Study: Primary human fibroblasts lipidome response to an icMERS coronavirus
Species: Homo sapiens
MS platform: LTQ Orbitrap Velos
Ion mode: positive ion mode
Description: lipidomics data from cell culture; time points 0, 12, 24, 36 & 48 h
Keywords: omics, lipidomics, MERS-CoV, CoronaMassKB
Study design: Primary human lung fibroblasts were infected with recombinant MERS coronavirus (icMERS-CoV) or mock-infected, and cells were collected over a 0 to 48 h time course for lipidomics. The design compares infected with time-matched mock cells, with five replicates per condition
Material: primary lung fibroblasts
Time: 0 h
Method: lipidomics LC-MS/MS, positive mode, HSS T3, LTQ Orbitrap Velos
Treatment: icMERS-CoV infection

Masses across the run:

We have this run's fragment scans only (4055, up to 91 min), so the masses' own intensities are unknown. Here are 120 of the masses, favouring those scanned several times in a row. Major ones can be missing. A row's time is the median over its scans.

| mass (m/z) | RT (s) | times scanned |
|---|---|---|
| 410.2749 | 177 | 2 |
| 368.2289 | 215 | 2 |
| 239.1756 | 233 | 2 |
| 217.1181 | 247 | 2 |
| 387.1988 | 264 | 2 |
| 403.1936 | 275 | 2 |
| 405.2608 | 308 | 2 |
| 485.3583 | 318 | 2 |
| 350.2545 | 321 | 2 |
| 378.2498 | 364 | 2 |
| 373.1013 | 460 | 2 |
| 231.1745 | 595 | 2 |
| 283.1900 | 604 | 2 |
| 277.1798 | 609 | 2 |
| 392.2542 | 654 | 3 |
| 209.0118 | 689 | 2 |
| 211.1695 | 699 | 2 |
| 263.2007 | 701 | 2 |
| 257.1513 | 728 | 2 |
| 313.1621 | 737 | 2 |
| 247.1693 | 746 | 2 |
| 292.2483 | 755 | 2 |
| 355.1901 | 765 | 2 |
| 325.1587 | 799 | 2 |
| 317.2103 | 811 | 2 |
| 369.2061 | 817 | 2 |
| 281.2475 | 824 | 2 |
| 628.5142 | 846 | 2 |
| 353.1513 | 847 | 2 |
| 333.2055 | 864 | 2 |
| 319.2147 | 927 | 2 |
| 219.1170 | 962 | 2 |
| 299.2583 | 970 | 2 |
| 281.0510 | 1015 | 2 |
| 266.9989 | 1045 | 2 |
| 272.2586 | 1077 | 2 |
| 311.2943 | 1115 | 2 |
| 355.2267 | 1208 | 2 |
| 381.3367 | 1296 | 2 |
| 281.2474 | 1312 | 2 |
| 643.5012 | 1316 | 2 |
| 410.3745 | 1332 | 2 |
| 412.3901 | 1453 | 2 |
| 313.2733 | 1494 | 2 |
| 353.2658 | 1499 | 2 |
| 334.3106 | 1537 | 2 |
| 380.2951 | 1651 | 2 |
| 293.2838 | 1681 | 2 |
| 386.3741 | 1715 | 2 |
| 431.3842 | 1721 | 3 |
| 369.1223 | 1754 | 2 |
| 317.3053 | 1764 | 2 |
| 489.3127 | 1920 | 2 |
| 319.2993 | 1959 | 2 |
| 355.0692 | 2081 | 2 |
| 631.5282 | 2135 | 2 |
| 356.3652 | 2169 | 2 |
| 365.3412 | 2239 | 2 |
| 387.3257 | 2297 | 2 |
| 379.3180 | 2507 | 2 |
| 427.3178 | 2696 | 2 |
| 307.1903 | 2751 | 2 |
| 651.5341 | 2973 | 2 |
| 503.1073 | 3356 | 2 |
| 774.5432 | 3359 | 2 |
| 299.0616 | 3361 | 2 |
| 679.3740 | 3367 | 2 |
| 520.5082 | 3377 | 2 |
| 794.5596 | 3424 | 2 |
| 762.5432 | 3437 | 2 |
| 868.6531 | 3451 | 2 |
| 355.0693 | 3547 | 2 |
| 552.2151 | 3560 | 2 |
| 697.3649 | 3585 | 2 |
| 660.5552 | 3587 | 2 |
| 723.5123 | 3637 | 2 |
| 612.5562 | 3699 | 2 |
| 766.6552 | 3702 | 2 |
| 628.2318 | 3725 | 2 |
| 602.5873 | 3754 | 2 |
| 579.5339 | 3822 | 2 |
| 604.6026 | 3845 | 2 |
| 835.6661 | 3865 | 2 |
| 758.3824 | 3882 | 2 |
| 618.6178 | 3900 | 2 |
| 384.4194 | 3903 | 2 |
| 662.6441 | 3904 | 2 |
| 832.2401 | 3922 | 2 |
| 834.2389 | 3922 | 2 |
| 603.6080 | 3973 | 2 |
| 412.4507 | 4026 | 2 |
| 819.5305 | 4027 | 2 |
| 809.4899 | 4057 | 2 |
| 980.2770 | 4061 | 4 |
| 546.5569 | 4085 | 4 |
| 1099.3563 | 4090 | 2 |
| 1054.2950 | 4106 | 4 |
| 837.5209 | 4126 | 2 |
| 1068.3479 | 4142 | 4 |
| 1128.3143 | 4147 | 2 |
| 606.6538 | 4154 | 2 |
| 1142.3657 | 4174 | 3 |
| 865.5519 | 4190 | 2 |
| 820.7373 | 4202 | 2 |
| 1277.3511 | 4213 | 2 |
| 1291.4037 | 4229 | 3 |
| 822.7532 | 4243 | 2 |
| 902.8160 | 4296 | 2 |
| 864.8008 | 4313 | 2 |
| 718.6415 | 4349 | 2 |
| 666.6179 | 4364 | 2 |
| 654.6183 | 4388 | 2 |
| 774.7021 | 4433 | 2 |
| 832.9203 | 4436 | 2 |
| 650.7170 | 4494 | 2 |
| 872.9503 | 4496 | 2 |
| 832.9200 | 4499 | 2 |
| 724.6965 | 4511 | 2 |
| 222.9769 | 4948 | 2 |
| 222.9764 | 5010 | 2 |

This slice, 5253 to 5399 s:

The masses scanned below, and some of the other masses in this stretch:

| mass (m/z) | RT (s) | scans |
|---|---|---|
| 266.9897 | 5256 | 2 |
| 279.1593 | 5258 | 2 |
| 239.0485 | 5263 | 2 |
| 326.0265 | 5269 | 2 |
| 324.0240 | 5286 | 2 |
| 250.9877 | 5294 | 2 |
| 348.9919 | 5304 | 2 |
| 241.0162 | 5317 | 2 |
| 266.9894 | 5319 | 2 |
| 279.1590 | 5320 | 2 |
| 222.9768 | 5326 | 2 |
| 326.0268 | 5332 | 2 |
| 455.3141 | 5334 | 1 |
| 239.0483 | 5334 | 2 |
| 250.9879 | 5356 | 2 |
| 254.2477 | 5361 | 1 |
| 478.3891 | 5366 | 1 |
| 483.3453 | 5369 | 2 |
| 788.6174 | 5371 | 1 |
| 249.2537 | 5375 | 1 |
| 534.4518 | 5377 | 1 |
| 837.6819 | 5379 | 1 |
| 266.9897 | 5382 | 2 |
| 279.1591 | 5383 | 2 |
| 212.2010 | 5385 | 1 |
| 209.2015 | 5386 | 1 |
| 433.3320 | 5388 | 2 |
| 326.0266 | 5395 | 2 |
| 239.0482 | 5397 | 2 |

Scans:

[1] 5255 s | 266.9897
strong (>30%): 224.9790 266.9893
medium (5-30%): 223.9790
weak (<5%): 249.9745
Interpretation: Reads as inorganic or metal-containing ion.

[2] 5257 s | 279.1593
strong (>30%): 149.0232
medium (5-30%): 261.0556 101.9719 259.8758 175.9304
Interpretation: Ion C16H23O4+, likely [M+H]+ of C16H22O4; structure open. Class: Benzene and substituted derivatives.
Peaks: m/z 149.0232 C8H5O3+
Candidates for C16H22O4 [M+H]+, with the chance of each: Octyl hydrogen phthalate, CCCCCCCCOC(=O)c1ccccc1C(=O)O: 0.28; Diisobutyl phthalate, CC(C)COC(=O)c1ccccc1C(=O)OCC(C)C: 0.05; Dibutyl phthalate, CCCCOC(=O)c1ccccc1C(=O)OCCCC: 0.05; something else: 0.62

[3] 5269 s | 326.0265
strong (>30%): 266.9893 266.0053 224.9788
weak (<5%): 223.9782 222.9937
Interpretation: Mass differences fit C2H4O2 to 266.0053. Formula candidates: C12H12N3O4S2+, score 0.73; C14H7F3NO5+, score 0.26. Top candidate: [M+H]+ of C12H11N3O4S2. If C12H12N3O4S2+: fragments: 266.9893 C10H7N2O3S2+, 266.0053 C10H8N3O2S2+, 224.9788 C8H5N2O2S2+.

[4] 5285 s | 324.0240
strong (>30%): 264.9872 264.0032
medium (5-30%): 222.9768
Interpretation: Mass differences fit C2H4O2 to 264.0032. Formula candidates: C11H12NNaO7P+, score 0.50; C6H16NO10P2+, score 0.17.

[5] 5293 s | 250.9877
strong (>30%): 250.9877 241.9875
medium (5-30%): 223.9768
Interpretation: Reads as inorganic or metal-containing ion.

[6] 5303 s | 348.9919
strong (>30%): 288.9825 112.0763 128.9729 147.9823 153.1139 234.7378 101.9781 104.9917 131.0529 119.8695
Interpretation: Reads as inorganic or metal-containing ion.

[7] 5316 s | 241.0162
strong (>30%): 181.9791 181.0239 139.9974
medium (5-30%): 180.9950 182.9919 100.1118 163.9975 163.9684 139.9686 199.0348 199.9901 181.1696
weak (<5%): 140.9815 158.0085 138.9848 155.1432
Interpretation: Reads as calcium adduct ion (CaC4H13N2O5S+).

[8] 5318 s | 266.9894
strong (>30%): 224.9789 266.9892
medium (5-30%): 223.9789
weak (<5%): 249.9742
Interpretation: Reads as inorganic or metal-containing ion.

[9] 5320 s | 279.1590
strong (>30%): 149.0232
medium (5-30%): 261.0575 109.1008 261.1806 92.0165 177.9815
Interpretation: Ion C16H23O4+, likely [M+H]+ of C16H22O4; structure open. Class: Benzene and substituted derivatives.
Peaks: m/z 149.0232 C8H5O3+; m/z 109.1008 C8H13+

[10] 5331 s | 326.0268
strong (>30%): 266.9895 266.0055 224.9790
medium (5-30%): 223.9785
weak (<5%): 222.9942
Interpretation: Mass differences fit C2H4O2 to 266.0055. Formula candidates: C14H7F3NO5+, score 0.32.

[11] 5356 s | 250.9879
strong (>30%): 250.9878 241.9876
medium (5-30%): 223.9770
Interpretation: Reads as inorganic or metal-containing ion.

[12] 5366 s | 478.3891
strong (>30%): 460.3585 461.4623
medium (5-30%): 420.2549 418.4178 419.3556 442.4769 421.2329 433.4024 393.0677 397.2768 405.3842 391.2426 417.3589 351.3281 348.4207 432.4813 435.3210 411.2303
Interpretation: Best ion formula, uncertain: C29H52NO4+.

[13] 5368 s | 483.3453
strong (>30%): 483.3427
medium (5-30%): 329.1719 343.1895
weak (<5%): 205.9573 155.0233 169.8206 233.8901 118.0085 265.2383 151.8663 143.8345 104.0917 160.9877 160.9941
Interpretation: Best ion formula, uncertain: C29H48NaO4+. This ion alone may not settle the call.

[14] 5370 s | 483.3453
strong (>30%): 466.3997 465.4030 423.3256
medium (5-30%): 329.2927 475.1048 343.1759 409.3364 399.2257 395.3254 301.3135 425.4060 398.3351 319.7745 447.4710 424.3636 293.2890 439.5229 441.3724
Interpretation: Best ion formula, uncertain: C29H48NaO4+. This ion alone may not settle the call.

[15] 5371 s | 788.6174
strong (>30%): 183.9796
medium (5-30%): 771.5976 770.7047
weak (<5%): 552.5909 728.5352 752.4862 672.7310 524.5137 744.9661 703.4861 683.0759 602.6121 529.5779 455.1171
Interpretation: Tentatively the lipid PC 36:1 (C44H86NO8P, [M+H]+). This scan alone may not settle the call.

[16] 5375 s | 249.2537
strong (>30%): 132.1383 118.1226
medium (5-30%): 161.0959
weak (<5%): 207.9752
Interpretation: By mass alone: 132.1383 C7H18NO+, 118.1226 C6H16NO+.

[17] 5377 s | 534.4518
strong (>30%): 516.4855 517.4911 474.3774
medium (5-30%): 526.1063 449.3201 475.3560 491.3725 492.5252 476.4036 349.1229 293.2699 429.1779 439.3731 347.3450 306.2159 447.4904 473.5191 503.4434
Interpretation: Best ion formula, uncertain: C33H60NO4+.

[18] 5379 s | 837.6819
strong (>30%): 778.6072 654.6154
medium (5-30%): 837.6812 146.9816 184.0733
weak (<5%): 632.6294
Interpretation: Probably SM 42:1;O2, C47H95N2O6P, as [M+Na]+.
Peaks: m/z 837.6812 precursor; m/z 778.6072 C44H86NNaO6P+; m/z 654.6154 C42H81NNaO2+; m/z 146.9816 C2H5NaO4P+

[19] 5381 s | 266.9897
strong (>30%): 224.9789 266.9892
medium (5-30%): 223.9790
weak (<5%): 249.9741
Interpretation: Reads as inorganic or metal-containing ion.

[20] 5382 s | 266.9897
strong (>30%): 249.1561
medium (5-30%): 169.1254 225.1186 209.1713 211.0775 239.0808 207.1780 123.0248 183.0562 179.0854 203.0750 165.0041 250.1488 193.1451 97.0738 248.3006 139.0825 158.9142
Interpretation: Reads as inorganic or metal-containing ion. This scan alone may not settle the call.

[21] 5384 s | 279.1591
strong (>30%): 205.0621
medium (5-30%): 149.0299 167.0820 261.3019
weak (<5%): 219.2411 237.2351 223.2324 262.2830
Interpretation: The ion is C16H23O4+. This scan alone may not settle the call. Much of the strong signal is not assigned to this ion.

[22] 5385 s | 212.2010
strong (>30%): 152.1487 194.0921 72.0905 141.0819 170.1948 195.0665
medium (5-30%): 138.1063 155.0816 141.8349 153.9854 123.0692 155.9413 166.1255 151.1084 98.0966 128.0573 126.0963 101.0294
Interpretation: Best ion formula, uncertain: C13H26NO+. This scan alone may not settle the call. Much of the strong signal is not assigned to this ion.

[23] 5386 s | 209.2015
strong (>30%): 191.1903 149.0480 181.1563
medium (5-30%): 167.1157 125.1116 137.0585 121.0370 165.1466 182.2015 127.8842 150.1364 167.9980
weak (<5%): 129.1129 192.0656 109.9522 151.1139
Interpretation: Best ion formula, uncertain: C13H25N2+. This scan alone may not settle the call. Much of the strong signal is not assigned to this ion.

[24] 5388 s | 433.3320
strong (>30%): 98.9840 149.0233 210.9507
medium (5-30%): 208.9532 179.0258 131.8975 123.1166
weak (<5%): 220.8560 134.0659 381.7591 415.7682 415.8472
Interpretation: Best ion formula, uncertain: C27H45O4+. Much of the strong signal is not assigned to this ion.

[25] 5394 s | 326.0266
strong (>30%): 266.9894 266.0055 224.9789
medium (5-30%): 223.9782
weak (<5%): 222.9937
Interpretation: Mass differences fit C2H4O2 to 266.0055. Formula candidates: C14H7F3NO5+, score 0.33.

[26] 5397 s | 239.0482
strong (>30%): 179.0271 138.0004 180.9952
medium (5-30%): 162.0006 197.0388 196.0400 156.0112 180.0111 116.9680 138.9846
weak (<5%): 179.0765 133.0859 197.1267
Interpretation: Mass differences fit C2H2O to 197.0388, C2H4O2 to 179.0271. Formula candidates: C10H11N2O3S+, score 0.76. Top candidate: [M+H]+ of C10H10N2O3S. If C10H11N2O3S+: peaks explained: 180.9952 C8H5O3S+, 180.0111 C8H6NO2S+, 179.0271 C8H7N2OS+, 156.0112 C6H6NO2S+, 138.0004 C6H4NOS+.

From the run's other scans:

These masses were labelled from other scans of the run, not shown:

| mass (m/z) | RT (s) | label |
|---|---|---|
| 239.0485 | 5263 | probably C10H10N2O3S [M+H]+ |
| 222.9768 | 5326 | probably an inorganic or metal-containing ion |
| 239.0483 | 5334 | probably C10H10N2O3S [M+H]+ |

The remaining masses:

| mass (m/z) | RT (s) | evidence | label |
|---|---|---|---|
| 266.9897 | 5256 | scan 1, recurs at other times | probably an inorganic or metal-containing ion (perhaps background, or a peak's tail) |
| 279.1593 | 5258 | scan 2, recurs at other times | probably C16H22O4 [M+H]+ (perhaps background, or a peak's tail) |
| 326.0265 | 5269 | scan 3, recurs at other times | unknown (perhaps background, or a peak's tail) |
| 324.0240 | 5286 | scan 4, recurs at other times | unknown (perhaps background, or a peak's tail) |
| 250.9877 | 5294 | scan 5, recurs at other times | probably an inorganic or metal-containing ion (perhaps background, or a peak's tail) |
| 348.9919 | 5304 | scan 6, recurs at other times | probably an inorganic or metal-containing ion (perhaps background, or a peak's tail) |
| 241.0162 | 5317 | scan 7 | probably a calcium adduct ion |
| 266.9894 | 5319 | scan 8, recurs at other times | probably an inorganic or metal-containing ion (perhaps background, or a peak's tail) |
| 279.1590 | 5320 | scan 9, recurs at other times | probably C16H22O4 [M+H]+ (perhaps background, or a peak's tail) |
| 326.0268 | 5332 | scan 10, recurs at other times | unknown (perhaps background, or a peak's tail) |
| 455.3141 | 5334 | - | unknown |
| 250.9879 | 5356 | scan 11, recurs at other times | probably an inorganic or metal-containing ion (perhaps background, or a peak's tail) |
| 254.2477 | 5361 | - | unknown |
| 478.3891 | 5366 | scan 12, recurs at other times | tentatively C29H52NO4+ (perhaps background, or a peak's tail) |
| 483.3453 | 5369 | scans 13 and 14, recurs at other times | tentatively C29H48NaO4+ (perhaps background, or a peak's tail) |
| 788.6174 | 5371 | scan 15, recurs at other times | tentatively PC 36:1, C44H86NO8P [M+H]+ (perhaps background, or a peak's tail) |
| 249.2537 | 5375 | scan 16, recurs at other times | unknown (perhaps background, or a peak's tail) |
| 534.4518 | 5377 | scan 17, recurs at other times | tentatively C33H60NO4+ (perhaps background, or a peak's tail) |
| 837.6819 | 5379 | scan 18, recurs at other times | likely SM 42:1;O2, C47H95N2O6P [M+Na]+ (perhaps background, or a peak's tail) |
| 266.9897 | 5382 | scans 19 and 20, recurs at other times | probably an inorganic or metal-containing ion (perhaps background, or a peak's tail) |
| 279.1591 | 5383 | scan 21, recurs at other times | probably C16H23O4+ (the spectrum may be mixed) (perhaps background, or a peak's tail) |
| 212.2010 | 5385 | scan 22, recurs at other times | tentatively C13H26NO+ (the spectrum may be mixed) (perhaps background, or a peak's tail) |
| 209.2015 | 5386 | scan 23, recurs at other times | tentatively C13H25N2+ (the spectrum may be mixed) (perhaps background, or a peak's tail) |
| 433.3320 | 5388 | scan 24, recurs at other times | tentatively C27H45O4+ (the spectrum may be mixed) (perhaps background, or a peak's tail) |
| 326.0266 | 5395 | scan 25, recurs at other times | unknown (perhaps background, or a peak's tail) |
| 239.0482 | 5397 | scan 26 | unknown |